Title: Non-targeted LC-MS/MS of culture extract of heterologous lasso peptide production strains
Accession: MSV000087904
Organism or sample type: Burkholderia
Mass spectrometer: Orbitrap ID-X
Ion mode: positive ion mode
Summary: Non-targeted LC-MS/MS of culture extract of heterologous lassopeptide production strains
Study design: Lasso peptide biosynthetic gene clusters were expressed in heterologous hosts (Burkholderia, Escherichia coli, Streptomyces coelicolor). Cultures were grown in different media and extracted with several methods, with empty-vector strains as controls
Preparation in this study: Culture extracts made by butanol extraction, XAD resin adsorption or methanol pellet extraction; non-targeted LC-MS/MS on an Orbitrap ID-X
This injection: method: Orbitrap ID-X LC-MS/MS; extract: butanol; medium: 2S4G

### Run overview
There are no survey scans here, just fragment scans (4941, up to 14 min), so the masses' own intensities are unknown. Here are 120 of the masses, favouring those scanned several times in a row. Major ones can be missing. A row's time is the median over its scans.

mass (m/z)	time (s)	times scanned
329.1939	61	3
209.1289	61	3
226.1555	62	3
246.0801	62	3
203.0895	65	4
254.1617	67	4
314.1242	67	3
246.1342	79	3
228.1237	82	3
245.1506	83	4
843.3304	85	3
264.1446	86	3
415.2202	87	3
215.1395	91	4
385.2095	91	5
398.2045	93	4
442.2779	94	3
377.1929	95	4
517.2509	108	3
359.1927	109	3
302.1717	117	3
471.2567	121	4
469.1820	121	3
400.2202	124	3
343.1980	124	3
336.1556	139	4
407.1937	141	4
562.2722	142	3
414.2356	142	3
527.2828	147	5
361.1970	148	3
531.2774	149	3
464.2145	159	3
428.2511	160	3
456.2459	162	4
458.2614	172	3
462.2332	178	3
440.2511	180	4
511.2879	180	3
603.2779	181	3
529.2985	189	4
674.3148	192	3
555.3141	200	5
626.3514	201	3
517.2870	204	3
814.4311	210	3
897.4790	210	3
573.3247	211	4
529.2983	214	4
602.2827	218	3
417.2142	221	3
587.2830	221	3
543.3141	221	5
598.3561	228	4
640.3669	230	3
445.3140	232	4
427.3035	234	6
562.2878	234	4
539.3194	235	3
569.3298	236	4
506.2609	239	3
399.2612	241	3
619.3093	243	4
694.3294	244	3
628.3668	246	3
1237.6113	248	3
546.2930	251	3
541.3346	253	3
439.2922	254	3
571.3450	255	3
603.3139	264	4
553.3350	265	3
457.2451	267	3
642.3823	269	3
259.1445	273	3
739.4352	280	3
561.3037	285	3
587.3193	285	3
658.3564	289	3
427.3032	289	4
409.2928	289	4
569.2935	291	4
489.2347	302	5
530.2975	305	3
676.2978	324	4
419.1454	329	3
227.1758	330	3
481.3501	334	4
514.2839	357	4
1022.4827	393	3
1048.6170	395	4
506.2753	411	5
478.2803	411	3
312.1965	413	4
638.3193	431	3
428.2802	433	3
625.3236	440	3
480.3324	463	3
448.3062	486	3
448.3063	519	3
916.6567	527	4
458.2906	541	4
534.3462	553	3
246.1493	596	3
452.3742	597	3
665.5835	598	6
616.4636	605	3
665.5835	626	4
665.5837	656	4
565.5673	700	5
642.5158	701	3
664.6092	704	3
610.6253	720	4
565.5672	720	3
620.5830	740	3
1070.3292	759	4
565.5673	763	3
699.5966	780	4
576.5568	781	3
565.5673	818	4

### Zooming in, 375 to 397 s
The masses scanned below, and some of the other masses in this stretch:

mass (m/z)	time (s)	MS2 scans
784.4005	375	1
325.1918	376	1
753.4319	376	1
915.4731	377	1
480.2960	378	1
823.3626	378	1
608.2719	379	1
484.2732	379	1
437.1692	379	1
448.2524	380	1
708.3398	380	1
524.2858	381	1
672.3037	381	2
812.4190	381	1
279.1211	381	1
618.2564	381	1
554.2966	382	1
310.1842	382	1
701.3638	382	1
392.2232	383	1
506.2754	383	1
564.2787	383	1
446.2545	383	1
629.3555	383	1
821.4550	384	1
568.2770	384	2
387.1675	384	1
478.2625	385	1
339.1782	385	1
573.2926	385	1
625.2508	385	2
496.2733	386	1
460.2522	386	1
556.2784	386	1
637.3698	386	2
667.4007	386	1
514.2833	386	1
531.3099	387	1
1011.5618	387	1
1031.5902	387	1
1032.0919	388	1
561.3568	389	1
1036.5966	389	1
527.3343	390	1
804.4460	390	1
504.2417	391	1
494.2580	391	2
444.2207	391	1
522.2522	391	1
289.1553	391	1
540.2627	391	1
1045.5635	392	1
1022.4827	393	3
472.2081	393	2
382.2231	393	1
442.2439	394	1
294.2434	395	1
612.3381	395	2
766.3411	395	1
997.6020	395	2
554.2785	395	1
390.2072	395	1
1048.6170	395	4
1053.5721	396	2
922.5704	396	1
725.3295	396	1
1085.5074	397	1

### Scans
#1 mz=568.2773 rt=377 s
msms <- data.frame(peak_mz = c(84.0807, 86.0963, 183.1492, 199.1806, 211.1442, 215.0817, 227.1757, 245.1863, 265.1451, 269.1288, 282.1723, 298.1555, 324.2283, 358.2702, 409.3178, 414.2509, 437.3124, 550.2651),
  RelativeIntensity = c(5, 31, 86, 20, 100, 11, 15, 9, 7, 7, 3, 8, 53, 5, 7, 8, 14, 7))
Ion C29H38N5O7+, likely [M+H]+ of C29H37N5O7; structure open.
Peak formulas, by exact mass: 84.0807: C5H10N+; 86.0963: C5H12N+; 183.1492: C10H19N2O+; 199.1806: C11H23N2O+; 211.1442: C11H19N2O2+; 215.0817: C12H11N2O2+; 227.1757: C12H23N2O2+; 245.1863: C12H25N2O3+; 265.1451: C16H17N4+; 269.1288: C16H17N2O2+; 298.1555: C17H20N3O2+; 324.2283: C17H30N3O3+; 414.2509: C22H32N5O3+ (C7H6O4 lost); 550.2651: C29H36N5O6+ (H2O lost)

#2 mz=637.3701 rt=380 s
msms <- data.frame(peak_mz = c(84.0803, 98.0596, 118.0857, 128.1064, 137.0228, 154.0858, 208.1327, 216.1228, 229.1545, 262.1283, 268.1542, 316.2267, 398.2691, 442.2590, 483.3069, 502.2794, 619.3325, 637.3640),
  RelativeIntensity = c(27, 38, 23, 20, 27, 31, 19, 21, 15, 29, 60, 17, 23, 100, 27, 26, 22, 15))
By mass alone: 84.0803 C5H10N+. Possible markers: 84.0803 (lysine or pipecolate immonium). Candidate ion formulas, none certain: C33H53N2O10+ 0.31. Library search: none.

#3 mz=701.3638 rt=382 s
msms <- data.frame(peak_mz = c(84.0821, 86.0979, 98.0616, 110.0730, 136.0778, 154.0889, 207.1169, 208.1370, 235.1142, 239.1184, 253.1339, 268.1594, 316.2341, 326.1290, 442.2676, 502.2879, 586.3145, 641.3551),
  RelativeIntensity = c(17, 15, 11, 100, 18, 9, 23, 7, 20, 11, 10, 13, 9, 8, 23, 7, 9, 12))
No formula scored well. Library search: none.

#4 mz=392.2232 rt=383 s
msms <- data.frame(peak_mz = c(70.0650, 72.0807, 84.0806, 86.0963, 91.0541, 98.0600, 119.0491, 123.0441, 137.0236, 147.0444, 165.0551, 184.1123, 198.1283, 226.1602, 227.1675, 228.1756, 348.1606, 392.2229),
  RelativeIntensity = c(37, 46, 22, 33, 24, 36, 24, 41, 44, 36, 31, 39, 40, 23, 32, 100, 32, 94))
Candidate ion formulas, none certain: C25H30NO3+ 0.70. Under C25H30NO3+: assigned ions: 348.1606 C22H22NO3+, 228.1756 C16H22N+, 198.1283 C14H16N+, 184.1123 C13H14N+, 165.0551 C9H9O3+, 147.0444 C9H7O2+, 137.0236 C7H5O3+, 123.0441 C7H7O2+, 119.0491 C8H7O+, 98.0600 C5H8NO+, 91.0541 C7H7+, 86.0963 C5H12N+, 84.0806 C5H10N+, 72.0807 C4H10N+, 70.0650 C4H8N+. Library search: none.

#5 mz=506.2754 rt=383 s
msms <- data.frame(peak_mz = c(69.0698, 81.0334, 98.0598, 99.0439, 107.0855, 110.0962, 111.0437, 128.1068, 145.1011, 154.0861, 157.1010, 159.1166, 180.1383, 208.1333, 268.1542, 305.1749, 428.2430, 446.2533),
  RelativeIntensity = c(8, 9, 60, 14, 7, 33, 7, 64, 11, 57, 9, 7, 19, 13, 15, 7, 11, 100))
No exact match. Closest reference: a known compound, CC(=O)OC(C)C=CC(=O)NC1CC(C)C(CC=C(C)C=CC2OC(C)(O)CC3(CO3)C2O)OC1C ([M+H-2H2O]+ 472.2694), shifted by +34.0055 (+H2O2). That gives C27H40NO8+. The formula is firmer than the structure.
Peak formulas, by exact mass: 69.0698: C5H9+; 81.0334: C5H5O+; 98.0598: C5H8NO+; 99.0439: C5H7O2+; 110.0962: C7H12N+; 128.1068: C7H14NO+; 145.1011: C11H13+; 154.0861: C8H12NO2+; 157.1010: C12H13+; 180.1383: C11H18NO+; 208.1333: C12H18NO2+; 268.1542: C14H22NO4+; 428.2430: C25H34NO5+ (C2H6O3 lost); 446.2533: C25H36NO6+ (C2H4O2 lost)

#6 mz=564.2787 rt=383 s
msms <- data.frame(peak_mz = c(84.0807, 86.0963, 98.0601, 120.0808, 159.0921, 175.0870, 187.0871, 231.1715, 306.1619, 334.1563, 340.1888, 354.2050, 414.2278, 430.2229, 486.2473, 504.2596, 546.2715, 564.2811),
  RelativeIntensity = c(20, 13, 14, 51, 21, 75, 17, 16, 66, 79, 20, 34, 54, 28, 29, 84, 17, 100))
Ion C27H43NNaO10+, likely [M+Na]+ of C27H43NO10; structure open. This scan alone may not settle the call.
Structure candidates for C27H43NO10 [M+Na]+, most likely first: CC(=O)OC(C)C=CC(=O)NC1CC(C)C(CC=C(C)C=CC2OC(C)(O)C(O)C(O)(CO)C2O)OC1C, p=30%; not listed, p=70%
Peak formulas, by exact mass: 84.0807: C5H10N+; 86.0963: C5H12N+; 98.0601: C5H8NO+; 120.0808: C8H10N+; 231.1715: C14H24NaO+; 306.1619: C21H22O2+•; 340.1888: C19H27NNaO3+; 354.2050: C20H29NNaO3+; 414.2278: C24H32NO5+; 430.2229: C24H32NO6+; 504.2596: C27H38NO8+; 564.2811: C27H43NNaO10+ precursor

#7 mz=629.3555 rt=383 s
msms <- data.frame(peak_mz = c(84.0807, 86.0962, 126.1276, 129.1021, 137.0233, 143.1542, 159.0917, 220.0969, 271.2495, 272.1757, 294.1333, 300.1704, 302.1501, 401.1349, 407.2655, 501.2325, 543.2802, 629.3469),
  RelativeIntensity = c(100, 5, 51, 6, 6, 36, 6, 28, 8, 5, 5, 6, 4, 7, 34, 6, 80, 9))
By mass alone: 159.0917 C10H11N2+, 143.1542 C8H19N2+, 129.1021 C6H13N2O+, 126.1276 C8H16N+, 86.0962 C5H12N+, 84.0807 C5H10N+. Possible markers: 84.0807 (lysine or pipecolate immonium). Candidate ion formulas, none certain: C33H49N4O8+ 0.30. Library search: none.

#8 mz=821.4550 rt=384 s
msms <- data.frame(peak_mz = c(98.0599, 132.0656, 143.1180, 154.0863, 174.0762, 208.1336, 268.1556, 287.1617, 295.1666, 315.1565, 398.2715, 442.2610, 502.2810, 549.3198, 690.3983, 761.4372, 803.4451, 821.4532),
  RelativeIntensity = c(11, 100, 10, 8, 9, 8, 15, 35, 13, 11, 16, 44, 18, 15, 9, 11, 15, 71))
Neutral losses: H2O to 803.4451. By mass alone: 174.0762 C7H12NO4+, 154.0863 C8H12NO2+, 143.1180 C7H15N2O+, 132.0656 C5H10NO3+, 98.0599 C5H8NO+. No formula scored well. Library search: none.

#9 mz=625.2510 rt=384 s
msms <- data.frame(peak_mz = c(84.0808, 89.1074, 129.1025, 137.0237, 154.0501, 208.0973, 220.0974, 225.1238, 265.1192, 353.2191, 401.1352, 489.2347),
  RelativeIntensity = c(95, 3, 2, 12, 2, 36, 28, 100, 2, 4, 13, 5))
[M+H]+ of C31H36N4O10; best candidate, uncertain: Protochelin, O=C(NCCCCNC(=O)C(CCCCNC(=O)c1cccc(O)c1O)NC(=O)c1cccc(O)c1O)c1cccc(O)c1O. Class: Benzene and substituted derivatives.
Structure candidates for C31H36N4O10 [M+H]+, most likely first: Protochelin, O=C(NCCCCNC(=O)C(CCCCNC(=O)c1cccc(O)c1O)NC(=O)c1cccc(O)c1O)c1cccc(O)c1O, p=67%; O=C(NCCCCC(NC(=O)c1ccc(O)cc1O)C(=O)NCCCCNC(=O)c1cccc(O)c1O)c1ccc(O)c(O)c1, p=4%; not listed, p=29%
Peak formulas, by exact mass: 84.0808: C5H10N+; 137.0237: C7H5O3+; 208.0973: C11H14NO3+; 220.0974: C12H14NO3+; 225.1238: C11H17N2O3+; 353.2191: C17H29N4O4+; 401.1352: C20H21N2O7+; 489.2347: C24H33N4O7+ (C7H4O3 lost)

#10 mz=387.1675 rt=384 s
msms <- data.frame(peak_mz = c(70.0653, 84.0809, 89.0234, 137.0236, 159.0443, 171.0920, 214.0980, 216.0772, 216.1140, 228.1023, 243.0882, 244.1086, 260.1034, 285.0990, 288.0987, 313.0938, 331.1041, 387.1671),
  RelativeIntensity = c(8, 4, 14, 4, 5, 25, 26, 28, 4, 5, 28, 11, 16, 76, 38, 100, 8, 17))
By mass alone: 171.0920 C11H11N2+, 89.0234 C3H5O3+, 70.0653 C4H8N+. Candidate ion formulas, none certain: C19H23N4O5+ 0.16. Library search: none.

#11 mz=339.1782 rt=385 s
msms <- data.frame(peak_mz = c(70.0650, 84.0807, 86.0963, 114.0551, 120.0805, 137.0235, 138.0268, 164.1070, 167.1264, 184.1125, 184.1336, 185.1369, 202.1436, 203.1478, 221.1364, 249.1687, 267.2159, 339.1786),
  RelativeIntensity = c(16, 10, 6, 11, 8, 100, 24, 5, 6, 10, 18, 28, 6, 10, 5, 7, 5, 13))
By mass alone: 164.1070 C10H14NO+, 120.0805 C8H10N+, 114.0551 C5H8NO2+, 86.0963 C5H12N+, 84.0807 C5H10N+, 70.0650 C4H8N+. Possible markers: 70.0650 (proline immonium). No formula scored well. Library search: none.

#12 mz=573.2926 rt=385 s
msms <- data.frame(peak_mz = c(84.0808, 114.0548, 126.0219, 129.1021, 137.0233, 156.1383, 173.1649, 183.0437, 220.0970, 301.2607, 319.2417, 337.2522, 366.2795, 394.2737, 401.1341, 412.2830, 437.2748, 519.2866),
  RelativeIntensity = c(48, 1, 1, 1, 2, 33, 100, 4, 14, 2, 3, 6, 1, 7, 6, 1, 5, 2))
By mass alone: 173.1649 C9H21N2O+, 156.1383 C9H18NO+, 84.0808 C5H10N+. Possible markers: 84.0808 (lysine or pipecolate immonium). Candidate ion formulas, none certain: C29H41N4O8+ 0.24. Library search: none.

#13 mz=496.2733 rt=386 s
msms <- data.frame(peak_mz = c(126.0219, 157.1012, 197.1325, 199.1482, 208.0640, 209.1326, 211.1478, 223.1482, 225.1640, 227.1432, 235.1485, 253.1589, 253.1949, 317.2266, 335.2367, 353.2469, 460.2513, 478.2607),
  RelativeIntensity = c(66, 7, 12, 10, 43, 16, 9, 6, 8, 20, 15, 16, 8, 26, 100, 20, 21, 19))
Tentatively 7-oxo-taurodeoxycholate, CC(CCC(=O)NCCS(=O)(=O)O)C1CCC2C3C(=O)CC4CC(O)CCC4(C)C3CC(O)C12C or a related isomer (C26H43NO7S, [M+H-H2O]+).
Structure candidates, most likely first: 7-oxo-taurodeoxycholate, CC(CCC(=O)NCCS(=O)(=O)O)C1CCC2C3C(=O)CC4CC(O)CCC4(C)C3CC(O)C12C as [M+H-H2O]+, p=28%; CC(CCC(=O)NCCS(=O)(=O)O)C1CCC2C3=CCC4CC(O)CCC4(C)C3CC(=O)C21C as [M+H]+ (in silico), p=9%; not listed, p=63%
Peak formulas, by exact mass: 126.0219: C2H8NO3S+; 157.1012: C12H13+; 197.1325: C15H17+; 199.1482: C15H19+; 208.0640: C7H14NO4S+; 209.1326: C16H17+; 211.1478: C16H19+; 223.1482: C17H19+; 225.1640: C17H21+; 227.1432: C16H19O+; 235.1485: C18H19+; 253.1589: C18H21O+; 253.1949: C19H25+; 317.2266: C24H29+; 335.2367: C24H31O+; 353.2469: C24H33O2+; 460.2513: C26H38NO4S+ (2 H2O lost); 478.2607: C26H40NO5S+ (H2O lost)

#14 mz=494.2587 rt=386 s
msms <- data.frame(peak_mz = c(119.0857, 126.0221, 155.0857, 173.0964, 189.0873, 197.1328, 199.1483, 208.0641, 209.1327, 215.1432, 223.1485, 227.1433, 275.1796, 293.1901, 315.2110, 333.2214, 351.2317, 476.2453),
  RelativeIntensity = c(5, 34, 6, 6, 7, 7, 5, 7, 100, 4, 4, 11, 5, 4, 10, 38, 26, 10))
Composition C26H40NO6S+; not identified further.
Structure candidates, most likely first: CC(CCC(=O)NCCS(=O)(=O)O)C1CCC2C3C(O)CC4=CC(=O)CCC4(C)C3CC(O)C12C as [M+H-H2O]+ (in silico), p=12%; CC(CCC(=O)NCCS(=O)(=O)O)C1CCC2C3C=CC4=CC(=O)CCC4(C)C3CC(O)C12C as [M+H]+ (in silico), p=9%; not listed, p=79%
Peak formulas, by exact mass: 119.0857: C9H11+; 126.0221: C2H8NO3S+; 155.0857: C12H11+; 173.0964: C12H13O+; 197.1328: C15H17+; 199.1483: C15H19+; 208.0641: C7H14NO4S+; 209.1327: C16H17+; 215.1432: C15H19O+; 223.1485: C17H19+; 227.1433: C16H19O+; 293.1901: C21H25O+; 315.2110: C24H27+; 333.2214: C24H29O+; 351.2317: C24H31O2+; 476.2453: C26H38NO5S+ (H2O lost)

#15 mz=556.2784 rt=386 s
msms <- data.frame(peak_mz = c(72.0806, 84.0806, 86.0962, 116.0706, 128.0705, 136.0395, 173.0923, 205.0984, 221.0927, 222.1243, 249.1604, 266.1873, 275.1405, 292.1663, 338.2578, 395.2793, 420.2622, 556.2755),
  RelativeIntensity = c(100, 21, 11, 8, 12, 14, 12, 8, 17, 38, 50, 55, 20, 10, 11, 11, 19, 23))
Ion C28H38N5O7+, likely [M+H]+ of C28H37N5O7; structure open.
Peak formulas, by exact mass: 72.0806: C4H10N+; 84.0806: C5H10N+; 86.0962: C5H12N+; 116.0706: C5H10NO2+; 128.0705: C6H10NO2+; 136.0395: C7H6NO2+; 173.0923: C7H13N2O3+; 221.0927: C11H13N2O3+; 222.1243: C11H16N3O2+; 249.1604: C14H21N2O2+; 266.1873: C14H24N3O2+; 292.1663: C15H22N3O3+; 395.2793: C24H35N4O+ (C4H3NO6 lost); 556.2755: C28H38N5O7+ precursor

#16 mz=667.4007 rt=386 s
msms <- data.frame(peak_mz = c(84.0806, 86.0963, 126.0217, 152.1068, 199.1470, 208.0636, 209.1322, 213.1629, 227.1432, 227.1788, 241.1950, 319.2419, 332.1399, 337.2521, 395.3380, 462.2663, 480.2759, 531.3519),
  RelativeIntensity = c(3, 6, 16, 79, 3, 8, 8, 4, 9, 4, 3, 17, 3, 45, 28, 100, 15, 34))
By mass alone: 152.1068 C9H14NO+, 86.0963 C5H12N+. No formula scored well. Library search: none.

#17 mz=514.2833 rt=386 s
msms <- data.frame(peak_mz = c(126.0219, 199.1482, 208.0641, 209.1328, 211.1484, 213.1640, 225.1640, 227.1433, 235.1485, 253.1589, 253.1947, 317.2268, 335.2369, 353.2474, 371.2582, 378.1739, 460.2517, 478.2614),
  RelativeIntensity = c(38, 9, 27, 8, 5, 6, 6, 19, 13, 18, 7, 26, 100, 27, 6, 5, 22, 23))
Appears at about the same time as scan 13, and together they fit one molecule, C26H43NO7S, as [M+H-H2O]+ there and [M+H]+ here. [M+H]+ of C26H43NO7S; best candidate, uncertain: 7-oxo-taurodeoxycholate, CC(CCC(=O)NCCS(=O)(=O)O)C1CCC2C3C(=O)CC4CC(O)CCC4(C)C3CC(O)C12C.
Structure candidates for C26H43NO7S [M+H]+, most likely first: 7-oxo-taurodeoxycholate, CC(CCC(=O)NCCS(=O)(=O)O)C1CCC2C3C(=O)CC4CC(O)CCC4(C)C3CC(O)C12C, p=53%; not listed, p=47%
Peak formulas, by exact mass: 126.0219: C2H8NO3S+; 199.1482: C15H19+; 208.0641: C7H14NO4S+; 209.1328: C16H17+; 211.1484: C16H19+; 213.1640: C16H21+; 225.1640: C17H21+; 227.1433: C16H19O+; 235.1485: C18H19+; 253.1589: C18H21O+; 253.1947: C19H25+; 317.2268: C24H29+; 335.2369: C24H31O+; 353.2474: C24H33O2+; 371.2582: C24H35O3+; 460.2517: C26H38NO4S+ (3 H2O lost); 478.2614: C26H40NO5S+ (2 H2O lost)

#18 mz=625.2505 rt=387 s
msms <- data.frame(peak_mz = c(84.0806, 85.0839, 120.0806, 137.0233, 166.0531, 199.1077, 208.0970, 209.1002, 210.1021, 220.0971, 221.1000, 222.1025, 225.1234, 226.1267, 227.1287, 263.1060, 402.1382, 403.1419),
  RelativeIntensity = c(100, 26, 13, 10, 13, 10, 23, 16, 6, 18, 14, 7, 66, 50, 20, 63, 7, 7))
Tentatively Protochelin, O=C(NCCCCNC(=O)C(CCCCNC(=O)c1cccc(O)c1O)NC(=O)c1cccc(O)c1O)c1cccc(O)c1O or a related isomer (C31H36N4O10, [M+H]+).
Structure candidates for C31H36N4O10 [M+H]+, most likely first: Protochelin, O=C(NCCCCNC(=O)C(CCCCNC(=O)c1cccc(O)c1O)NC(=O)c1cccc(O)c1O)c1cccc(O)c1O, p=41%; O=C(NCCCCC(NC(=O)c1ccc(O)cc1O)C(=O)NCCCCNC(=O)c1cccc(O)c1O)c1ccc(O)c(O)c1, p=4%; not listed, p=55%
Peak formulas, by exact mass: 84.0806: C5H10N+; 120.0806: C8H10N+; 137.0233: C7H5O3+; 166.0531: C11H6N2+•; 199.1077: C9H15N2O3+; 208.0970: C11H14NO3+; 220.0971: C12H14NO3+; 225.1234: C11H17N2O3+; 263.1060: C18H15O2+

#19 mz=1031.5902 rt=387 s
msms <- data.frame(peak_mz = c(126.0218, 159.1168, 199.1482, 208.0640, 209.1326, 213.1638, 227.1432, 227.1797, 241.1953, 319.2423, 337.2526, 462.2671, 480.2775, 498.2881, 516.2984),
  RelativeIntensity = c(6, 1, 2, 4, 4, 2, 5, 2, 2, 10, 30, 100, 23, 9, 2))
Composition C52H91N2O14S2+; not identified further.
Peak formulas, by exact mass: 126.0218: C2H8NO3S+; 227.1432: C16H19O+; 462.2671: C26H40NO4S+

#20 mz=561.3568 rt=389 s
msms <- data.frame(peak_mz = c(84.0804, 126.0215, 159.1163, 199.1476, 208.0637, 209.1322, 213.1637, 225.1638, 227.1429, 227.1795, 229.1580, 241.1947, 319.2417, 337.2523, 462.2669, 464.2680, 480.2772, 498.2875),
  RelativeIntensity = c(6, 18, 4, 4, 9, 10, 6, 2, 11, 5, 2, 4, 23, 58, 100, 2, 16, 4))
Ion C28H53N2O7S+, likely [M+NH4]+ of C28H49NO7S; structure open.
Peak formulas, by exact mass: 84.0804: C5H10N+; 126.0215: C2H8NO3S+; 199.1476: C15H19+; 208.0637: C7H14NO4S+; 213.1637: C16H21+; 227.1429: C16H19O+; 227.1795: C17H23+; 319.2417: C16H35N2O2S+; 337.2523: C16H37N2O3S+; 462.2669: C26H40NO4S+; 480.2772: C26H42NO5S+

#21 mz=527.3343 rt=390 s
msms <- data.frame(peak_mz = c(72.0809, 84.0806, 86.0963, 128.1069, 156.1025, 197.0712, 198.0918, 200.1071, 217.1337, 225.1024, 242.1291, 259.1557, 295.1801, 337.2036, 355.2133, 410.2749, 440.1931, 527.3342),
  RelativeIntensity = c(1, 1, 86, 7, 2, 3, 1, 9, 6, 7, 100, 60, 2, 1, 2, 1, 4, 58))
By mass alone: 128.1069 C7H14NO+, 86.0963 C5H12N+. Possible markers: 86.0963 (leucine or isoleucine immonium). No formula scored well. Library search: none.

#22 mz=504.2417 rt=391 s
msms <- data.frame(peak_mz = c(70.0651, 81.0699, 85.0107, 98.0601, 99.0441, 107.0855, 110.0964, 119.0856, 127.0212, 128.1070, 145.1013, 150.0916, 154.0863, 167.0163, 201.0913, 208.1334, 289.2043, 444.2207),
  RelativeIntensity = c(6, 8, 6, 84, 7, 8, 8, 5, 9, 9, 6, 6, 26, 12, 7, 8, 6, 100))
Neutral losses: C2H4O2 to 444.2207. Candidate ion formulas, none certain: C27H38NO6S+ 0.76. Under C27H38NO6S+: assigned product ions: 444.2207 C25H34NO4S+, 208.1334 C12H18NO2+, 201.0913 C13H13O2+, 167.0163 C8H7O2S+, 154.0863 C8H12NO2+, 150.0916 C9H12NO+, 145.1013 C11H13+, 128.1070 C7H14NO+, 127.0212 C6H7OS+, 119.0856 C9H11+, 110.0964 C7H12N+, 107.0855 C8H11+, 99.0441 C5H7O2+, 98.0601 C5H8NO+, 85.0107 C4H5S+, 81.0699 C6H9+, 70.0651 C4H8N+. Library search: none.

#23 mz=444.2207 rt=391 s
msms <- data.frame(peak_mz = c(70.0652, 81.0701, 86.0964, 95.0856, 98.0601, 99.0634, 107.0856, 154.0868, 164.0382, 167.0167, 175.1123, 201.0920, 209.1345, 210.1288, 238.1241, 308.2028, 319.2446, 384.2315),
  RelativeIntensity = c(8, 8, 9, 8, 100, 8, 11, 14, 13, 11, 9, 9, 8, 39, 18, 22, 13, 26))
By mass alone: 154.0868 C8H12NO2+, 107.0856 C8H11+, 98.0601 C5H8NO+, 95.0856 C7H11+, 86.0964 C5H12N+, 81.0701 C6H9+, 70.0652 C4H8N+. No formula scored well. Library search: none.

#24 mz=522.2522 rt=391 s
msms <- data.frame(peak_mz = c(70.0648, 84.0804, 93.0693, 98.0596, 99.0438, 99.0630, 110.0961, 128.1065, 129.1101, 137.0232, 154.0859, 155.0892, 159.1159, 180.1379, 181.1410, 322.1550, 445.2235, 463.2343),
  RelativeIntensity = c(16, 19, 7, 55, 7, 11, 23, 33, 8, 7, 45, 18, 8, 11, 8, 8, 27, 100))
Ion formula probably C27H40NO7S+. Another ion of the same compound would help confirm this.
Peak formulas, by exact mass: 70.0648: C4H8N+; 84.0804: C5H10N+; 93.0693: C7H9+; 98.0596: C5H8NO+; 99.0438: C5H7O2+; 110.0961: C7H12N+; 128.1065: C7H14NO+; 137.0232: C7H5O3+; 154.0859: C8H12NO2+; 180.1379: C11H18NO+; 445.2235: C25H33O7+ (C2H7NS lost)

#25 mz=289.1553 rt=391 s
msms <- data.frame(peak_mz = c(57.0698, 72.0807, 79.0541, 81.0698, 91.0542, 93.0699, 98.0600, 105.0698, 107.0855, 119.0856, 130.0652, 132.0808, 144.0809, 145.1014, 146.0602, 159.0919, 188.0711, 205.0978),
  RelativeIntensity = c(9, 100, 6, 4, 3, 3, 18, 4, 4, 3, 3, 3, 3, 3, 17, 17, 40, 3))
Ion C16H21N2O3+, likely [M+H]+ of C16H20N2O3; structure open.
Structure candidates for C16H20N2O3 [M+H]+, most likely first: N-(2-methylbutanoyl)-tryptophan, CCC(C)C(=O)NC(Cc1c[nH]c2ccccc12)C(=O)O, p=7%; Trp-C5:0, CCCCC(=O)NC(Cc1c[nH]c2ccccc12)C(=O)O, p=5%; not listed, p=88%
Peak formulas, by exact mass: 57.0698: C4H9+; 72.0807: C4H10N+; 79.0541: C6H7+; 81.0698: C6H9+; 98.0600: C5H8NO+ (C11H13NO2 lost); 105.0698: C8H9+ (C8H12N2O3 lost); 146.0602: C9H8NO+ (C7H13NO2 lost); 159.0919: C10H11N2+ (C6H10O3 lost); 188.0711: C11H10NO2+ (C5H11NO lost)

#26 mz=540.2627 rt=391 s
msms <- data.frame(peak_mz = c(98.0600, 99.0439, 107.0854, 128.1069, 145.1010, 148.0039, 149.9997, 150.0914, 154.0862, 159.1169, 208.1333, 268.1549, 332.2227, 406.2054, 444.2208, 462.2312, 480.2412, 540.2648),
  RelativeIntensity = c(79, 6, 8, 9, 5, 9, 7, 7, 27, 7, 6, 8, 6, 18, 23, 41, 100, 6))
Ion formula probably C27H42NO8S+.
Peak formulas, by exact mass: 98.0600: C5H8NO+; 99.0439: C5H7O2+; 107.0854: C8H11+; 128.1069: C7H14NO+; 145.1010: C11H13+; 150.0914: C9H12NO+; 154.0862: C8H12NO2+; 159.1169: C12H15+; 208.1333: C12H18NO2+; 268.1549: C14H22NO4+; 332.2227: C20H30NO3+; 406.2054: C22H32NO4S+ (C5H10O4 lost); 444.2208: C25H34NO4S+; 462.2312: C25H36NO5S+ (C2H6O3 lost); 480.2412: C25H38NO6S+ (C2H4O2 lost); 540.2648: C27H42NO8S+ precursor

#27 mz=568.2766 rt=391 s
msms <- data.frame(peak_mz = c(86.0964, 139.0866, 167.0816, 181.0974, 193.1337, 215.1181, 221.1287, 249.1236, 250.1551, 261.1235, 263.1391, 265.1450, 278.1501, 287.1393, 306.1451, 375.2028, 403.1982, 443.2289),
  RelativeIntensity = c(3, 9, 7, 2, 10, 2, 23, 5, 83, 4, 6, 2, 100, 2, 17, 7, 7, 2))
By mass alone: 167.0816 C8H11N2O2+, 139.0866 C7H11N2O+. Candidate ion formulas, none certain: C29H38N5O7+ 0.09. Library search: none.

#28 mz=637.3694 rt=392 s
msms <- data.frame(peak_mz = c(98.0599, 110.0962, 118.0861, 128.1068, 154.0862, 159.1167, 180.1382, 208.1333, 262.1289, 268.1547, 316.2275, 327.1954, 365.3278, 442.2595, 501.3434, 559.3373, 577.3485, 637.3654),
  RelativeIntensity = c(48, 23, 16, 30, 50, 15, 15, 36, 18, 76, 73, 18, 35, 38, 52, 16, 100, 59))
Neutral losses: C2H4O2 to 577.3485. By mass alone: 159.1167 C12H15+, 154.0862 C8H12NO2+, 128.1068 C7H14NO+, 118.0861 C5H12NO2+, 110.0962 C7H12N+, 98.0599 C5H8NO+. Candidate ion formulas, none certain: C33H53N2O10+ 0.25. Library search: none.

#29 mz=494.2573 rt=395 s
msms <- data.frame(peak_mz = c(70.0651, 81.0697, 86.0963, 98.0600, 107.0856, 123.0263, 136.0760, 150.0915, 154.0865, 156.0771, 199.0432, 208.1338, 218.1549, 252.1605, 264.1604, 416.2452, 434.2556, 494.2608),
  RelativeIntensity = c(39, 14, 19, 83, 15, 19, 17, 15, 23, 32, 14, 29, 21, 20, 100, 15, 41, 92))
Candidate ion formulas, none certain: C26H40NO6S+ 0.72. Under C26H40NO6S+: peaks explained: 434.2556 C24H36NO6+, 264.1604 C15H22NO3+, 252.1605 C14H22NO3+, 218.1549 C14H20NO+, 208.1338 C12H18NO2+, 199.0432 C9H11O3S+, 154.0865 C8H12NO2+, 150.0915 C9H12NO+, 136.0760 C8H10NO+, 123.0263 C7H7S+, 107.0856 C8H11+, 98.0600 C5H8NO+, 86.0963 C5H12N+, 81.0697 C6H9+, 70.0651 C4H8N+. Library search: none.

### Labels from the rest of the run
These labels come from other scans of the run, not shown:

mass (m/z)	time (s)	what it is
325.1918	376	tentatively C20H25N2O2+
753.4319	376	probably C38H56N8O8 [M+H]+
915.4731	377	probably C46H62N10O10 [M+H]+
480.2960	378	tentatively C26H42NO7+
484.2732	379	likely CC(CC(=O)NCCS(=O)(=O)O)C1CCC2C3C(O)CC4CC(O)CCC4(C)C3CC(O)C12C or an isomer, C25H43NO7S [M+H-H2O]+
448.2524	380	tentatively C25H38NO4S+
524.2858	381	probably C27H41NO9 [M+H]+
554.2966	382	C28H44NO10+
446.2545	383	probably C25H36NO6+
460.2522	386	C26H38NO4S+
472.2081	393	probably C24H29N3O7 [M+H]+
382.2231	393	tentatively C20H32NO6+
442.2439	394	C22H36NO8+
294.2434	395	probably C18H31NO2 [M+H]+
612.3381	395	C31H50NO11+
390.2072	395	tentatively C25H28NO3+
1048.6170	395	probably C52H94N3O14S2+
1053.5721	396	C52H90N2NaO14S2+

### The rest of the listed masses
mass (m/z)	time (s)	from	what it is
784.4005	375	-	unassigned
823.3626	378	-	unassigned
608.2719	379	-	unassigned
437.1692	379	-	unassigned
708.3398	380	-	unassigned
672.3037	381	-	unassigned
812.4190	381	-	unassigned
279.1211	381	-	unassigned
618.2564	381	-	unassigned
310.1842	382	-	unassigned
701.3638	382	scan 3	unassigned
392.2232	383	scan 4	unassigned
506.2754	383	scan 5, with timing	probably [M+H-H2O]+ of the molecule that gives 524.2858 (C27H41NO9)
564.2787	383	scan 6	probably C27H43NO10 [M+Na]+
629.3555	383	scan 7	unassigned
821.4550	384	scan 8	unassigned
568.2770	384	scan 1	probably C29H37N5O7 [M+H]+
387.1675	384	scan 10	unassigned
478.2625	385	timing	probably [M+H-2H2O]+ of the molecule that gives 514.2833 (tentatively 7-oxo-taurodeoxycholate)
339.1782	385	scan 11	unassigned
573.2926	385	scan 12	unassigned
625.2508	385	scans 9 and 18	tentatively Protochelin, C31H36N4O10 [M+H]+
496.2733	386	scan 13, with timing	probably [M+H-H2O]+ of the molecule that gives 514.2833 (tentatively 7-oxo-taurodeoxycholate)
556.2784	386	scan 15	probably C28H37N5O7 [M+H]+
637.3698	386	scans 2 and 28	unassigned
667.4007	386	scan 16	unassigned
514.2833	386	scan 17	tentatively 7-oxo-taurodeoxycholate, C26H43NO7S [M+H]+
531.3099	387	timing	probably [M+NH4]+ of the molecule that gives 514.2833 (tentatively 7-oxo-taurodeoxycholate)
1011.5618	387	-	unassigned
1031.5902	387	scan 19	C52H91N2O14S2+
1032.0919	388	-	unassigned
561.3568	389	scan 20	probably C28H49NO7S [M+NH4]+
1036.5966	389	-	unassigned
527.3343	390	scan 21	unassigned
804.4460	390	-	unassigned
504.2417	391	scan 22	unassigned
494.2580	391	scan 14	C26H40NO6S+
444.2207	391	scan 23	unassigned
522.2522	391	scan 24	tentatively C27H40NO7S+
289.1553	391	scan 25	probably C16H20N2O3 [M+H]+
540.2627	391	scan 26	tentatively C27H42NO8S+
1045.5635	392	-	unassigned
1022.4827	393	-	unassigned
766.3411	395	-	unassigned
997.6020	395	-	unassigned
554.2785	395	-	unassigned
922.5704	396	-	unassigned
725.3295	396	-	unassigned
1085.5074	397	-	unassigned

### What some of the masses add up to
- At 381 s, 2 masses probably come from one molecule, C27H41NO9: 524.2858 [M+H]+ and 506.2754 [M+H-H2O]+.
- At 386 s, 4 masses probably come from one molecule, tentatively 7-oxo-taurodeoxycholate (C26H43NO7S): 514.2833 [M+H]+, 531.3099 [M+NH4]+, 496.2733 [M+H-H2O]+ and 478.2625 [M+H-2H2O]+.